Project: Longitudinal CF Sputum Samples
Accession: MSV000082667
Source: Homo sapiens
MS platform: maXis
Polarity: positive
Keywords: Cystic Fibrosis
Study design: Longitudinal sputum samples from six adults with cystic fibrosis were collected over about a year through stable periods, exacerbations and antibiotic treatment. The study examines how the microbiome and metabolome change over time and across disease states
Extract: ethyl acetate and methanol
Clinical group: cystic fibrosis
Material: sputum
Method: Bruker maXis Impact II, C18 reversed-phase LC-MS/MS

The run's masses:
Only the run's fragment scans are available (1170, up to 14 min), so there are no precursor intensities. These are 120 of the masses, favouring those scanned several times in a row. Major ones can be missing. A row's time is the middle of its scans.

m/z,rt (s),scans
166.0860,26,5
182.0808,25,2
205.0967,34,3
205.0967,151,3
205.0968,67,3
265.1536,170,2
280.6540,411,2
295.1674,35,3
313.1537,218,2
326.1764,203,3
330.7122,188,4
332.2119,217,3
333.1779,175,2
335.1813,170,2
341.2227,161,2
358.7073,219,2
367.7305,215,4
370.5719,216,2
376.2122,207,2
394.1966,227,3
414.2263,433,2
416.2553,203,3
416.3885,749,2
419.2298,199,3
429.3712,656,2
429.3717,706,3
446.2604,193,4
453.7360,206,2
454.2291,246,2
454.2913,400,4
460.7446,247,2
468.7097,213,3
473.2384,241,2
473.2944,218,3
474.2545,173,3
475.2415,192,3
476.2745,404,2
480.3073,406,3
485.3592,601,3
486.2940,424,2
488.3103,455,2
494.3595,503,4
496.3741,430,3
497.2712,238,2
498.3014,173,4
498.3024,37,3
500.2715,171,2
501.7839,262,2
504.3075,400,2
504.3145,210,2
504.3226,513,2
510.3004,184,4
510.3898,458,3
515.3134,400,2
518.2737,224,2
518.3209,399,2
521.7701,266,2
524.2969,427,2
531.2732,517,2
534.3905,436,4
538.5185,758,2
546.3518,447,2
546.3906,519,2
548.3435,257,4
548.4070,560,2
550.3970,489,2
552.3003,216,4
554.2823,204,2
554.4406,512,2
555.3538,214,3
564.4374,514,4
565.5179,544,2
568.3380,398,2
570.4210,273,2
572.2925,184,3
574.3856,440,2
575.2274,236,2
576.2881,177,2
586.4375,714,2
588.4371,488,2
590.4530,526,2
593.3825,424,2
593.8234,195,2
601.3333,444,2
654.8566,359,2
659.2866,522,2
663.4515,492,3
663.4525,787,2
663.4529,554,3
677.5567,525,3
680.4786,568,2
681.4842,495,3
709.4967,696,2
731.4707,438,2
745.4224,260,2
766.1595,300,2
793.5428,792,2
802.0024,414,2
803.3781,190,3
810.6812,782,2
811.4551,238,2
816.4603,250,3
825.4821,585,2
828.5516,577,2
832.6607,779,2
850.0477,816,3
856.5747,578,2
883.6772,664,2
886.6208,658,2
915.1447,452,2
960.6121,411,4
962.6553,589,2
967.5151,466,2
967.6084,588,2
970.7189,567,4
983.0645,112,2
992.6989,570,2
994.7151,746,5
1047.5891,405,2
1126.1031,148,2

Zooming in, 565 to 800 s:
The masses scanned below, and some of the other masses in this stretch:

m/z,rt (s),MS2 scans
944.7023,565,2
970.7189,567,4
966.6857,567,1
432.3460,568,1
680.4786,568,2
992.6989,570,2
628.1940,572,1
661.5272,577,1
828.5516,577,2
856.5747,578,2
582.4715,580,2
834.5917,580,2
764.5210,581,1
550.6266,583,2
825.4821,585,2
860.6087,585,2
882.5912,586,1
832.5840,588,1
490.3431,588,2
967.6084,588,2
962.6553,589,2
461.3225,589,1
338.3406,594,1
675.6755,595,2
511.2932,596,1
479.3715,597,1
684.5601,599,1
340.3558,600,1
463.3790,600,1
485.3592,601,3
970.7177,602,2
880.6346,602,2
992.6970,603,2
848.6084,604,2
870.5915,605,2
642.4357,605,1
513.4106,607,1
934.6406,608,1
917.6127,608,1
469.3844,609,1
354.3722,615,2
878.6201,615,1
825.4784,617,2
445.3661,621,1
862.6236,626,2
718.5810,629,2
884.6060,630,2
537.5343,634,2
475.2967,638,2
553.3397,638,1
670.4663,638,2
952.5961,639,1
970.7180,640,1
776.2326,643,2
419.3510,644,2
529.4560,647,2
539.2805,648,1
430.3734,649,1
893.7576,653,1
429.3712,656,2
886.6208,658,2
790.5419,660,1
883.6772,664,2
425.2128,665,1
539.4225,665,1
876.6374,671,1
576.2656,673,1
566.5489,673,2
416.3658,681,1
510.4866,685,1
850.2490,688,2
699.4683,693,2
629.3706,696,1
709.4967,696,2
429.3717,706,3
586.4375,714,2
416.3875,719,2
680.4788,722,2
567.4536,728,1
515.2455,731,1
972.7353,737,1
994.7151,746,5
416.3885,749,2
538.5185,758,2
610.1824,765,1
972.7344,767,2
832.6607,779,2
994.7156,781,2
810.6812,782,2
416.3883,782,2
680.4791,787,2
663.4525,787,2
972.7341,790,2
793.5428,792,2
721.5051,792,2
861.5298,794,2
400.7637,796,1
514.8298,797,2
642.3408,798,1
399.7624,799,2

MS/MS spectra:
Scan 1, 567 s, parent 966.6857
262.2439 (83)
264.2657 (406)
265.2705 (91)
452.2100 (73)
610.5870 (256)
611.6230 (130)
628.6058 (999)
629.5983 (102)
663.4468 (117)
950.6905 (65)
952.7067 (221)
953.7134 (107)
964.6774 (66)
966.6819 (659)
Tentative composition C54H96NO13+.

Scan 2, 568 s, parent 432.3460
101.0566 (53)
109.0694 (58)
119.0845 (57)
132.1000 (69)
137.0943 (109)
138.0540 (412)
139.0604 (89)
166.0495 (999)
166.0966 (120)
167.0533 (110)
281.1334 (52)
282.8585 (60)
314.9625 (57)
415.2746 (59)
The ion is C27H46NO3+. Estimated probability 0.96.
Fragment ions: 119.0845 C9H11+; 138.0540 C7H8NO2+; 166.0495 C8H8NO3+

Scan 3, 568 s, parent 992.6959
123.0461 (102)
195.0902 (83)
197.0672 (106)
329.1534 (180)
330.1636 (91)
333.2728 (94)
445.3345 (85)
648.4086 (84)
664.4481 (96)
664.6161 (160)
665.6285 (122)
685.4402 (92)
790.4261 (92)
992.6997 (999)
Probably Hex2Cer 42:3;O2, C54H99NO13, as [M+Na]+. Another ion of the same compound would help confirm this. Estimated probability 0.85.
Fragment ions: 197.0672 C9H11NO4+•; 329.1534 C23H21O2+; 445.3345 C31H43NO+•; 648.4086 C34H59NNaO9+; 664.4481 C36H65NaO9+•; 664.6161 C46H80O2+•; 685.4402 C36H63NO11+•

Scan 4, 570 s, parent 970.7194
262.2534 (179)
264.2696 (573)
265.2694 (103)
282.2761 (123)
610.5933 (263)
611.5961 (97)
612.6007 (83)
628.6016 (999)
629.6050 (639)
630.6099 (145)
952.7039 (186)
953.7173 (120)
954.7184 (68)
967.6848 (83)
Appears at about the same time as scan 3, and together they fit one molecule, C54H99NO13, as [M+Na]+ there and [M+H]+ here. That would make the ion C54H100NO13+.
Fragment ions: 628.6016 C42H78NO2+; 629.6050 C39H81O5+; 952.7039 C54H98NO12+ loss of H2O; 953.7173 C54H99NO12+•

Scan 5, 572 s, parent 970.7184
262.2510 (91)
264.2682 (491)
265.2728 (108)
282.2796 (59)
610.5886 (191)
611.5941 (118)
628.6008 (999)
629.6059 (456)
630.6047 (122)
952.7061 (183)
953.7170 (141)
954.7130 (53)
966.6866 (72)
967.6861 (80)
Comes out with scan 3, and the two masses fit one molecule, C54H99NO13, as [M+Na]+ there and [M+H]+ here. The ion is then C54H100NO13+.
Fragment ions: 264.2682 C18H34N+; 611.5941 C39H79O4+; 628.6008 C42H78NO2+; 952.7061 C54H98NO12+ loss of H2O; 953.7170 C54H99NO12+•

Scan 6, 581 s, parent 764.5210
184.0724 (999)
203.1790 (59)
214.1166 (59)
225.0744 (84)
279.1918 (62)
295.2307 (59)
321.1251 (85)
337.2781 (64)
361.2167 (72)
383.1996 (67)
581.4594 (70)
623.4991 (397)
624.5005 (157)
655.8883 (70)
The ion is C43H75NO8P+. Estimated probability 0.96. Likely class: Glycerophospholipids.
Fragment ions: 184.0724 C5H15NO4P+; 203.1790 C15H23+; 225.0744 C11H13O5+; 321.1251 C17H22O4P+; 361.2167 C25H29O2+; 383.1996 C27H27O2+

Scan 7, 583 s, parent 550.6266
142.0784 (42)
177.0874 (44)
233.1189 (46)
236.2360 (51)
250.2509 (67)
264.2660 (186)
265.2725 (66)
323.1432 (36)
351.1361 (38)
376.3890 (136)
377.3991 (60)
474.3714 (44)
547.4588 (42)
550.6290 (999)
Tentative composition C38H80N+.

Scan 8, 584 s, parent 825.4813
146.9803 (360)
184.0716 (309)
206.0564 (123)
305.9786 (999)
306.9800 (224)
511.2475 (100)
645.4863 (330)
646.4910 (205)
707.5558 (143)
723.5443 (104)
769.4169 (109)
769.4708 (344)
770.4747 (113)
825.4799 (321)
Precursor loses C4H8 to 769.4169.

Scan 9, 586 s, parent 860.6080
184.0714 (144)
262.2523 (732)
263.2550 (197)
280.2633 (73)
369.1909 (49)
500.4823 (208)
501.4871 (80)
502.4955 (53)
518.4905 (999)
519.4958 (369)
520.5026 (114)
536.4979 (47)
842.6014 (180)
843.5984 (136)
Tentatively the lipid Hex2Cer 34:2;O2 (C46H85NO13, [M+H]+). Estimated probability 0.75.
Fragment ions: 262.2523 C18H32N+; 280.2633 C18H34NO+; 369.1909 C19H29O7+; 500.4823 C34H62NO+; 502.4955 C34H64NO+; 518.4905 C34H64NO2+

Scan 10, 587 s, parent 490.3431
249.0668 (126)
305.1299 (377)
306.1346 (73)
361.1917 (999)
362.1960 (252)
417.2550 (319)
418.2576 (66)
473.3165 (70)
Tentative composition C29H49NO3P+. This scan alone may not settle the call. Estimated probability 0.77.
Ranked candidates for C29H45O3P [M+NH4]+: bis(2,4-ditert-butylphenyl) methyl phosphite, COP(Oc1ccc(C(C)(C)C)cc1C(C)(C)C)Oc1ccc(C(C)(C)C)cc1C(C)(C)C (29%); CC(C)(C)c1ccc(OP(C)(=O)Oc2ccc(C(C)(C)C)cc2C(C)(C)C)c(C(C)(C)C)c1 (8%); none of these (63%)
Fragment ions: 249.0668 C13H14O3P+; 305.1299 C17H22O3P+ loss of C12H27N; 361.1917 C21H30O3P+ loss of C8H19N; 417.2550 C25H38O3P+ loss of C4H11N; 473.3165 C29H46O3P+ loss of NH3

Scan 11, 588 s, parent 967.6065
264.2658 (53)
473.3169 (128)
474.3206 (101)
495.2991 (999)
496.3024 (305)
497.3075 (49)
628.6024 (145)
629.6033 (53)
C58H90NaO6P2+; most likely C29H45O3P as [2M+Na]+. No structure assigned. Another ion of the same compound would help confirm this. Estimated probability 0.85.

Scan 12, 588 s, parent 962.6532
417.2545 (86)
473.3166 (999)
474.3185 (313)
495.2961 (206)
Elutes with scan 11, and the two masses fit one molecule, C29H45O3P, as [2M+Na]+ there and [2M+NH4]+ here. The ion is then C58H94NO6P2+.
Fragment ions: 417.2545 C25H38O3P+; 473.3166 C29H46O3P+

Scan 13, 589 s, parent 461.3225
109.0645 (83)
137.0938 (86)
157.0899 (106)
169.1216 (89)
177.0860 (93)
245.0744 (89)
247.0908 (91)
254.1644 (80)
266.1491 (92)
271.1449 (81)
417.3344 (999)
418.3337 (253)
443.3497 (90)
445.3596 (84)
By mass alone: 169.1216 C10H17O2+, 109.0645 C7H9O+.

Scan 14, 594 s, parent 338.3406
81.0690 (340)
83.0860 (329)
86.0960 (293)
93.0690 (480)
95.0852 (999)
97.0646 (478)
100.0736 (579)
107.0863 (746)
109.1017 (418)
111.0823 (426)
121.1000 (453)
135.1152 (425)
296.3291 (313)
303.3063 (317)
Tentatively the lipid FA 22:1 amide (C22H43NO, [M+H]+). Estimated probability 0.55.
Fragment ions: 81.0690 C6H9+; 83.0860 C6H11+; 86.0960 C5H12N+; 93.0690 C7H9+; 95.0852 C7H11+; 97.0646 C6H9O+; 109.1017 C8H13+; 121.1000 C9H13+

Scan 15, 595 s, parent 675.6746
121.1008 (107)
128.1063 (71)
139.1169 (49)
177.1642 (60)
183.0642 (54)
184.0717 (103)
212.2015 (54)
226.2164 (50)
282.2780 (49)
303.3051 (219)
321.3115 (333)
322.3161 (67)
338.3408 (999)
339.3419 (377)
Appears at about the same time as scan 14, and the two masses fit one molecule, C22H43NO, as [M+H]+ there and [2M+H]+ here. The ion is then C44H87N2O2+.
Fragment ions: 121.1008 C9H13+; 128.1063 C7H14NO+; 177.1642 C13H21+; 226.2164 C14H28NO+; 282.2780 C18H36NO+; 303.3051 C22H39+; 338.3408 C22H44NO+

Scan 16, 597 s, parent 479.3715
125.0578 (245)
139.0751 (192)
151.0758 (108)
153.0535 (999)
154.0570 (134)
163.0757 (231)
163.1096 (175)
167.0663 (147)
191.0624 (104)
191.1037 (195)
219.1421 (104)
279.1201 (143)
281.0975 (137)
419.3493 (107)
Tentative composition C29H51O5+. Estimated probability 0.80.
Fragment ions: 139.0751 C8H11O2+; 151.0758 C9H11O2+; 153.0535 C8H9O3+; 163.0757 C10H11O2+

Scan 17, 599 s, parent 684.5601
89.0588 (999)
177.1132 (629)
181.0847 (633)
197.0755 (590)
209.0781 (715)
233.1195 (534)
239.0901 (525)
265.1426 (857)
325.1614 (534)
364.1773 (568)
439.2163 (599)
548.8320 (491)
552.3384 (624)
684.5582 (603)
Tentative composition C36H78NO10+. This scan alone may not settle the call.

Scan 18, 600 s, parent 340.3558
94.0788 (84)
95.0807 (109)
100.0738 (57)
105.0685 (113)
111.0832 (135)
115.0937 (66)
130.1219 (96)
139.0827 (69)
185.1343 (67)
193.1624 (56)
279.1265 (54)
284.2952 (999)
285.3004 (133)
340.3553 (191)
C22H46NO+; most likely C22H45NO as [M+H]+. No structure assigned. This scan alone may not settle the call. Estimated probability 0.92.
Ranked candidates for C22H45NO [M+H]+: N-butyloctadecanamide, CCCCCCCCCCCCCCCCCC(=O)NCCCC (11%); none of these (89%)
Fragment ions: 130.1219 C7H16NO+; 284.2952 C18H38NO+ loss of C4H8; 340.3553 C22H46NO+ precursor

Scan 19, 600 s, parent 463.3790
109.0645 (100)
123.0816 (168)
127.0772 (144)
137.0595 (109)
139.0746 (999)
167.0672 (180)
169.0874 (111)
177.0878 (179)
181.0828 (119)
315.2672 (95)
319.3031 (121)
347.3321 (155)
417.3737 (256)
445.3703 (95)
Precursor loses CH2O2 to 417.3737. By mass alone: 137.0595 C8H9O2+, 109.0645 C7H9O+.

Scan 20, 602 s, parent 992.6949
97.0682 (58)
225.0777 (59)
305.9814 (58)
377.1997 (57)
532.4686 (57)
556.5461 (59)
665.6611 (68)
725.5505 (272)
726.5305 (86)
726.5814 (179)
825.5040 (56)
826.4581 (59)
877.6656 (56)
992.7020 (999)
The ion is C54H99NNaO13+. Another ion of the same compound would help confirm this.

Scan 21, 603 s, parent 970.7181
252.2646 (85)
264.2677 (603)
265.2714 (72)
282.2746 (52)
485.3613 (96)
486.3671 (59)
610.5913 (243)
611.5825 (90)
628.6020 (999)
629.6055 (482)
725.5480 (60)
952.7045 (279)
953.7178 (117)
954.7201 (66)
C54H100NO13+; most likely C54H99NO13 as [M+H]+. No structure assigned. Estimated probability 0.95.
Fragment ions: 264.2677 C18H34N+; 485.3613 C31H49O4+; 610.5913 C42H76NO+; 628.6020 C42H78NO2+; 952.7045 C54H98NO12+ loss of H2O

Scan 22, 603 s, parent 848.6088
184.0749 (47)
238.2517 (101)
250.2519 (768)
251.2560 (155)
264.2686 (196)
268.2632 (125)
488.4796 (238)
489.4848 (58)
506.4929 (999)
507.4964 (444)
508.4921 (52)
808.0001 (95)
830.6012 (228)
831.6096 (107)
C45H86NO13+; most likely C45H85NO13 as [M+H]+. No structure assigned. Estimated probability 0.98.
Fragment ions: 184.0749 C12H10NO+; 238.2517 C16H32N+; 250.2519 C17H32N+; 264.2686 C18H34N+; 268.2632 C17H34NO+; 506.4929 C33H64NO2+

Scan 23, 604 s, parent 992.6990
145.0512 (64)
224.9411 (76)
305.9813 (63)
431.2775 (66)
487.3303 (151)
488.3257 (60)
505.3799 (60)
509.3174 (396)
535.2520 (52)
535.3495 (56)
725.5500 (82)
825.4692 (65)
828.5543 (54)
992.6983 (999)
Elutes with scan 21, and the two masses fit one molecule, C54H99NO13, as [M+H]+ there and [M+Na]+ here. Lipid Hex2Cer 42:3;O2 (C54H99NO13, [M+Na]+); chains and positions are not fixed. Another ion of the same compound would help confirm this. Estimated probability 0.91.
Fragment ions: 145.0512 C9H7NO+•; 305.9813 C7H7NaO12+•; 431.2775 C26H39O5+; 725.5500 C40H78NaO9+; 992.6983 C54H99NNaO13+ precursor

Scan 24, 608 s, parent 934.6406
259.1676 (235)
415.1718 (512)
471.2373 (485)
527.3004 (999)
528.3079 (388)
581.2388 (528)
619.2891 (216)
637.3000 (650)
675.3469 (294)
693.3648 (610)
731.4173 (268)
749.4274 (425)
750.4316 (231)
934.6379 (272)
Tentative composition C56H88NO10+. Another ion of the same compound would help confirm this. Estimated probability 0.75.
Fragment ions: 471.2373 C27H35O7+; 527.3004 C31H43O7+; 528.3079 C34H42NO4+; 581.2388 C32H37O10+; 637.3000 C36H45O10+; 750.4316 C44H62O10+•; 934.6379 C56H88NO10+ precursor

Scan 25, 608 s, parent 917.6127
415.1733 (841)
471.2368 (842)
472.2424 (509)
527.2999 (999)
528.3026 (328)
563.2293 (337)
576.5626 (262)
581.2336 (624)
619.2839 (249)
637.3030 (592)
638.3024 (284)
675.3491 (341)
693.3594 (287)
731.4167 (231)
Tentative composition C56H85O10+. This scan alone may not settle the call.

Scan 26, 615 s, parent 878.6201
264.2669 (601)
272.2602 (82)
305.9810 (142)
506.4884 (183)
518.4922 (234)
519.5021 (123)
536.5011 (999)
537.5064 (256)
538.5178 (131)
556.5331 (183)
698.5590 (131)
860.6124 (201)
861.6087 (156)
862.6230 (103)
The ion is C46H88NO14+. This scan alone may not settle the call.

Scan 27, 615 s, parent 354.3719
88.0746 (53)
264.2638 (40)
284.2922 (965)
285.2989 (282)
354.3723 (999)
The ion is C23H48NO+.

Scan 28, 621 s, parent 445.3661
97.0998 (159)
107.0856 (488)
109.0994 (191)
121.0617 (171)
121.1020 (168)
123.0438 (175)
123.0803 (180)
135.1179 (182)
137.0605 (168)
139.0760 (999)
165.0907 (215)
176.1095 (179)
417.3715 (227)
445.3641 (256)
Tentative composition C29H49O3+. Estimated probability 0.55.
Ranked candidates for C29H48O3 [M+H]+: Messagenin, CC(=O)C1CCC2(CO)CCC3(C)C(CCC4C5(C)CCC(O)C(C)(C)C5CCC43C)C12 (10%); 26-Nor-8-oxo-alpha-onocerin, C=C1CCC2C(C)(C)C(O)CCC2(C)C1CCC1C(=O)CCC2C(C)(C)C(O)CCC12C (4%); none of these (86%)
Fragment ions: 107.0856 C8H11+; 123.0438 C7H7O2+; 123.0803 C8H11O+; 139.0760 C8H11O2+; 165.0907 C10H13O2+; 417.3715 C28H49O2+ loss of CO; 445.3641 C29H49O3+ precursor

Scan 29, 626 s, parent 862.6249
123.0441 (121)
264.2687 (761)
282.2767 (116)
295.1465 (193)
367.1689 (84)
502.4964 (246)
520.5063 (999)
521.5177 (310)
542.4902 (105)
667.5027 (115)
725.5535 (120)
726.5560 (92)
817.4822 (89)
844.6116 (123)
C46H88NO13+; most likely C46H87NO13 as [M+H]+. No structure assigned. Estimated probability 0.95.
Fragment ions: 123.0441 C7H7O2+; 264.2687 C18H34N+; 295.1465 C23H19+; 367.1689 C26H23O2+; 502.4964 C34H64NO+; 520.5063 C34H66NO2+; 667.5027 C38H69NO8+•; 725.5535 C42H77O9+ loss of C4H11NO4; 844.6116 C46H86NO12+ loss of H2O

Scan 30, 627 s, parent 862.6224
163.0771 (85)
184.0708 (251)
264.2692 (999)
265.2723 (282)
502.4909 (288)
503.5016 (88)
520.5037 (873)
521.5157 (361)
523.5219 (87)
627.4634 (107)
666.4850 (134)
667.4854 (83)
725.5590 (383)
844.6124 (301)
The ion is C46H88NO13+.

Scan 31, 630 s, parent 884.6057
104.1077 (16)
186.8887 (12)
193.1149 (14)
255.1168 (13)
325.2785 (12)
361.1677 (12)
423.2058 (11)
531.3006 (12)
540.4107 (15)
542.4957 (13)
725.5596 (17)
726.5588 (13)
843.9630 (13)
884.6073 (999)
Comes out with scan 29, and the two masses fit one molecule, C46H87NO13, as [M+H]+ there and [M+Na]+ here. The ion is then C46H87NNaO13+.

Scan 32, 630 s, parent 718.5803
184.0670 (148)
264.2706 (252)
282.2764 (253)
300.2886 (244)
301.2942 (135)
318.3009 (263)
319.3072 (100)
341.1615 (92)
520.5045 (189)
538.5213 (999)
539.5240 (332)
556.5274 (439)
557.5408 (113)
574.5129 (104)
The ion is C40H80NO9+. This scan alone may not settle the call.

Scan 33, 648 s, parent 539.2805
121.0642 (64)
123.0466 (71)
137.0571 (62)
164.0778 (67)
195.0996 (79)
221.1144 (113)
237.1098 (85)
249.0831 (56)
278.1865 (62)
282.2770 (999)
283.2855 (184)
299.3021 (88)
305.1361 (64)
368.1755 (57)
Tentative composition C26H44NaO10+. The call may need more than this one scan. Much of the strong signal is not assigned to this ion.

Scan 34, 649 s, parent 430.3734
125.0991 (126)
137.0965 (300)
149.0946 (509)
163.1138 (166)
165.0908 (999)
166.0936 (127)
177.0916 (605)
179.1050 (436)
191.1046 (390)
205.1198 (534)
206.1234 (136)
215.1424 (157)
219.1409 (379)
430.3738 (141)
Tentative composition C29H49O2+. The selected precursor is its M+1 isotope peak.

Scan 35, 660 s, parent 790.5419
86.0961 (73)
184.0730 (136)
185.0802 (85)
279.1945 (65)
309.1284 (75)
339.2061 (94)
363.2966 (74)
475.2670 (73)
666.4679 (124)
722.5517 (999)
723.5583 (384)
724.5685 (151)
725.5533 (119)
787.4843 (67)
By mass alone: 86.0961 C5H12N+.

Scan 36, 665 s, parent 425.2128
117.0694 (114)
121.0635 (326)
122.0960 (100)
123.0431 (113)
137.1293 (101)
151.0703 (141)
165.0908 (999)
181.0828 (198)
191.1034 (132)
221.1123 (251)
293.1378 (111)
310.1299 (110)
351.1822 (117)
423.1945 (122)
By mass alone: 165.0908 C10H13O2+, 122.0960 C8H12N+, 117.0694 C9H9+.

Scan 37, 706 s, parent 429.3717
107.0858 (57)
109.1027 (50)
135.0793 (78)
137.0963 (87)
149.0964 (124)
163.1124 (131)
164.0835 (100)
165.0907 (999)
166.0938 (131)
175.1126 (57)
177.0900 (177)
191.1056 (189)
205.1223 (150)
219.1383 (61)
The ion is C29H49O2+. Estimated probability 0.98.
Ranked candidates for C29H48O2 [M+H]+: Cc1c(C)c2c(c(C)c1O)CCC(C)(C=CCC(C)CCCC(C)CCCC(C)C)O2 (26%); none of these (74%)
Fragment ions: 107.0858 C8H11+; 135.0793 C9H11O+; 137.0963 C9H13O+; 149.0964 C10H13O+; 165.0907 C10H13O2+; 177.0900 C11H13O2+; 191.1056 C12H15O2+; 205.1223 C13H17O2+; 219.1383 C14H19O2+

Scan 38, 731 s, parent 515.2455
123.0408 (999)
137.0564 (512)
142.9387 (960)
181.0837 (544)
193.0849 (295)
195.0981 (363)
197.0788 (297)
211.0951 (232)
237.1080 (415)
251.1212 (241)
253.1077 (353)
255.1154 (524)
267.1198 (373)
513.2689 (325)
Tentative composition C21H35N6O9+. The call may need more than this one scan. Estimated probability 0.72.
Fragment ions: 181.0837 C6H9N6O+; 193.0849 C11H13O3+; 195.0981 C7H11N6O+; 197.0788 C8H11N3O3+•; 253.1077 C14H13N4O+; 267.1198 C10H15N6O3+

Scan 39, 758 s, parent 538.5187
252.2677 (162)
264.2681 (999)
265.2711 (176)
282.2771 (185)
Level 3: Cer 18:1;O2/16:0 | C34H67NO3 | [M+H]+.
Fragment ions: 252.2677 C17H34N+; 264.2681 C18H34N+

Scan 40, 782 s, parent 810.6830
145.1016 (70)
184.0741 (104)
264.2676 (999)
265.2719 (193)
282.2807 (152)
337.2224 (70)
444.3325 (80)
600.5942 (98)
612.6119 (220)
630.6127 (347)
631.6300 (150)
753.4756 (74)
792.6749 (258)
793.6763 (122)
Fragments are those of a hexosylceramide. Mass fits HexCer 18:1;O2/24:1, C48H91NO8, as [M+H]+.
Fragment ions: 145.1016 C11H13+; 264.2676 C18H34N+; 337.2224 C16H33O7+; 444.3325 C24H46NO6+

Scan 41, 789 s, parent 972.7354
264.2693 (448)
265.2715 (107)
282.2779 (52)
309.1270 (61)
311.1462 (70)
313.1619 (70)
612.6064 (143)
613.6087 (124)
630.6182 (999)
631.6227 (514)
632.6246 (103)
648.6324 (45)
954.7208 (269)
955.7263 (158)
C54H102NO13+; most likely C54H101NO13 as [M+H]+. No structure assigned. Estimated probability 0.97.
Fragment ions: 282.2779 C18H36NO+; 309.1270 C23H17O+; 612.6064 C42H78NO+; 630.6182 C42H80NO2+; 954.7208 C54H100NO12+ loss of H2O; 955.7263 C54H101NO12+•

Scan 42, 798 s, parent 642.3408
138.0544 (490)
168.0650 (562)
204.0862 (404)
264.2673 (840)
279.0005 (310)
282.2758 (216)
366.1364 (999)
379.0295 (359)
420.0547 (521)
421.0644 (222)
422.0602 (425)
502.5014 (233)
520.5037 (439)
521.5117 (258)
By mass alone: 168.0650 C8H10NO3+, 138.0544 C7H8NO2+.

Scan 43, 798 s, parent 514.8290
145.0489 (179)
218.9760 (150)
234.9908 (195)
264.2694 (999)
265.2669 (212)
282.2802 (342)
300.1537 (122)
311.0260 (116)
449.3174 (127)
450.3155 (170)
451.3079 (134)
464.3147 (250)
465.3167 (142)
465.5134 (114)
Unknown.

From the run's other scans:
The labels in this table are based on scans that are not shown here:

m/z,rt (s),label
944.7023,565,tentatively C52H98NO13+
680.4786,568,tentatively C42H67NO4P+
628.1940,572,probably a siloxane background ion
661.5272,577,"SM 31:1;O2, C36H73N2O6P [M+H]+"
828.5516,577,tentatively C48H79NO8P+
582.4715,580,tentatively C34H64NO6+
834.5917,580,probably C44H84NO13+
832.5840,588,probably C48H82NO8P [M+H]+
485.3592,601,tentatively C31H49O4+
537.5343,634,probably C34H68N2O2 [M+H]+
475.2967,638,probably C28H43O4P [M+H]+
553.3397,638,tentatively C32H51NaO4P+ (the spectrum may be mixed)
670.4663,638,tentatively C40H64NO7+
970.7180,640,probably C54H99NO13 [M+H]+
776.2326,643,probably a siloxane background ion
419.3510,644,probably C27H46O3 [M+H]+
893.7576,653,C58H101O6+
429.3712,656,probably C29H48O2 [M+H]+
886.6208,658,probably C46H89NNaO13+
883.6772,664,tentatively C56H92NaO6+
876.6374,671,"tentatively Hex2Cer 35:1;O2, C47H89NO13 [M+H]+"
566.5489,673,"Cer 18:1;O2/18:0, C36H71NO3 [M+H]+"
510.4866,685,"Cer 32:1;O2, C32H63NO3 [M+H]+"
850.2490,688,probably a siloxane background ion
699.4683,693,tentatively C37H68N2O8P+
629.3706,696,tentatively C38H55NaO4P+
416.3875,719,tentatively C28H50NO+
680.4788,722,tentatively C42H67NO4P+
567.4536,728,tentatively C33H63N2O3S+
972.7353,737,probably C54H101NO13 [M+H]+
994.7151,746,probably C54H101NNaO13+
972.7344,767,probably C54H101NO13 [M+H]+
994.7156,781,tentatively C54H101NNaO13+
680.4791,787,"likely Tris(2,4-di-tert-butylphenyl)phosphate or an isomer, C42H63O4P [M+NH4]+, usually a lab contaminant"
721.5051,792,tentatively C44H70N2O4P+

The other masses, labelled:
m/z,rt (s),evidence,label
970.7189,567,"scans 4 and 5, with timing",probably [M+H]+ of the molecule that gives 992.6989 (likely Hex2Cer 42:3;O2)
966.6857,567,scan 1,tentatively C54H96NO13+
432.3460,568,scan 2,C27H46NO3+
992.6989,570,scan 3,"likely Hex2Cer 42:3;O2, C54H99NO13 [M+Na]+"
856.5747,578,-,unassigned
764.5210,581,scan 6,C43H75NO8P+
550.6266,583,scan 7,tentatively C38H80N+
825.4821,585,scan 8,unassigned
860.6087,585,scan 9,"tentatively Hex2Cer 34:2;O2, C46H85NO13 [M+H]+"
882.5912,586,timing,probably [M+Na]+ of the molecule that gives 860.6087 (tentatively Hex2Cer 34:2;O2)
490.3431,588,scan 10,tentatively C29H49NO3P+
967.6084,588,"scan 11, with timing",probably [2M+Na]+ of the molecule that gives 962.6553 (C29H45O3P)
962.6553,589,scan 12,probably C29H45O3P [2M+NH4]+
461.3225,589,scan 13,unassigned
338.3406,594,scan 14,"tentatively FA 22:1 amide, C22H43NO [M+H]+, usually a lab contaminant"
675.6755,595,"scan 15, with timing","probably [2M+H]+ of the molecule that gives 338.3406 (tentatively FA 22:1 amide), usually a lab contaminant"
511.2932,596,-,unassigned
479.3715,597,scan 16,tentatively C29H51O5+
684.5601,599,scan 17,tentatively C36H78NO10+
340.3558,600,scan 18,probably C22H45NO [M+H]+
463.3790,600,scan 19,unassigned
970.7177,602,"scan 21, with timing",probably [M+H]+ of the molecule that gives 992.6970 (likely Hex2Cer 42:3;O2)
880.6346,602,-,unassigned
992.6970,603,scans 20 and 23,"likely Hex2Cer 42:3;O2, C54H99NO13 [M+Na]+"
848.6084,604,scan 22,probably C45H85NO13 [M+H]+
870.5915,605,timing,probably [M+Na]+ of the molecule that gives 848.6084 (C45H85NO13)
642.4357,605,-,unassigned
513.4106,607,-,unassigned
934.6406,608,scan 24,tentatively C56H88NO10+
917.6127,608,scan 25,tentatively C56H85O10+
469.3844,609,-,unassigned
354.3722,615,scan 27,probably C23H48NO+
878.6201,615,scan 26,probably C46H88NO14+
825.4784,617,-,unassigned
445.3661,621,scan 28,tentatively C29H49O3+
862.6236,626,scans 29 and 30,probably C46H87NO13 [M+H]+
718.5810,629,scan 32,probably C40H80NO9+
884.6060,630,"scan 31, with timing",probably [M+Na]+ of the molecule that gives 862.6236 (C46H87NO13)
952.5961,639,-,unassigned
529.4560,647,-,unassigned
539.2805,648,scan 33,tentatively C26H44NaO10+ (the spectrum may be mixed)
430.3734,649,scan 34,perhaps an isotope peak of C29H49O2+
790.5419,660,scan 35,unassigned
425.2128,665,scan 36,unassigned
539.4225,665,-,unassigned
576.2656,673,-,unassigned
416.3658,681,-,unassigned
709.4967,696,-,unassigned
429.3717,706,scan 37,C29H49O2+
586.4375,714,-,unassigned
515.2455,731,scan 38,tentatively C21H35N6O9+
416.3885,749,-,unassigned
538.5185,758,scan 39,"Cer 18:1;O2/16:0, C34H67NO3 [M+H]+"
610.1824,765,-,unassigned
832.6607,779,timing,probably [M+Na]+ of the molecule that gives 810.6812 (HexCer 18:1;O2/24:1)
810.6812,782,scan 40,"HexCer 18:1;O2/24:1, C48H91NO8 [M+H]+"
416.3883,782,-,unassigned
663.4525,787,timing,"probably [M+H]+ of the molecule that gives 680.4791 (likely Tris(2,4-di-tert-butylphenyl)phosphate or an isomer), usually a lab contaminant"
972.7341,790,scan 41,probably C54H101NO13 [M+H]+
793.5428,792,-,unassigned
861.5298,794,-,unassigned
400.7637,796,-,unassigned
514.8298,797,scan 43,unassigned
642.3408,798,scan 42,unassigned
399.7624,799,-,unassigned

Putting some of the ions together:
- At 570 s, 2 masses probably come from one molecule, likely Hex2Cer 42:3;O2 (C54H99NO13): 992.6989 [M+Na]+ and 970.7189 [M+H]+.
- At 585 s, 2 masses probably come from one molecule, tentatively Hex2Cer 34:2;O2 (C46H85NO13): 860.6087 [M+H]+ and 882.5912 [M+Na]+.
- At 589 s, 2 masses probably come from one molecule, C29H45O3P: 962.6553 [2M+NH4]+ and 967.6084 [2M+Na]+.
- At 594 s, 2 masses probably come from one molecule, tentatively FA 22:1 amide (C22H43NO), usually a lab contaminant: 338.3406 [M+H]+ and 675.6755 [2M+H]+.
- At 603 s, 2 masses probably come from one molecule, likely Hex2Cer 42:3;O2 (C54H99NO13): 992.6970 [M+Na]+ and 970.7177 [M+H]+.
- At 604 s, 2 masses probably come from one molecule, C45H85NO13: 848.6084 [M+H]+ and 870.5915 [M+Na]+.
- At 626 s, 2 masses probably come from one molecule, C46H87NO13: 862.6236 [M+H]+ and 884.6060 [M+Na]+.
- At 782 s, 2 masses probably come from one molecule, HexCer 18:1;O2/24:1 (C48H91NO8): 810.6812 [M+H]+ and 832.6607 [M+Na]+.
- At 787 s, 2 masses probably come from one molecule, likely Tris(2,4-di-tert-butylphenyl)phosphate or an isomer (C42H63O4P), usually a lab contaminant: 680.4791 [M+NH4]+ and 663.4525 [M+H]+.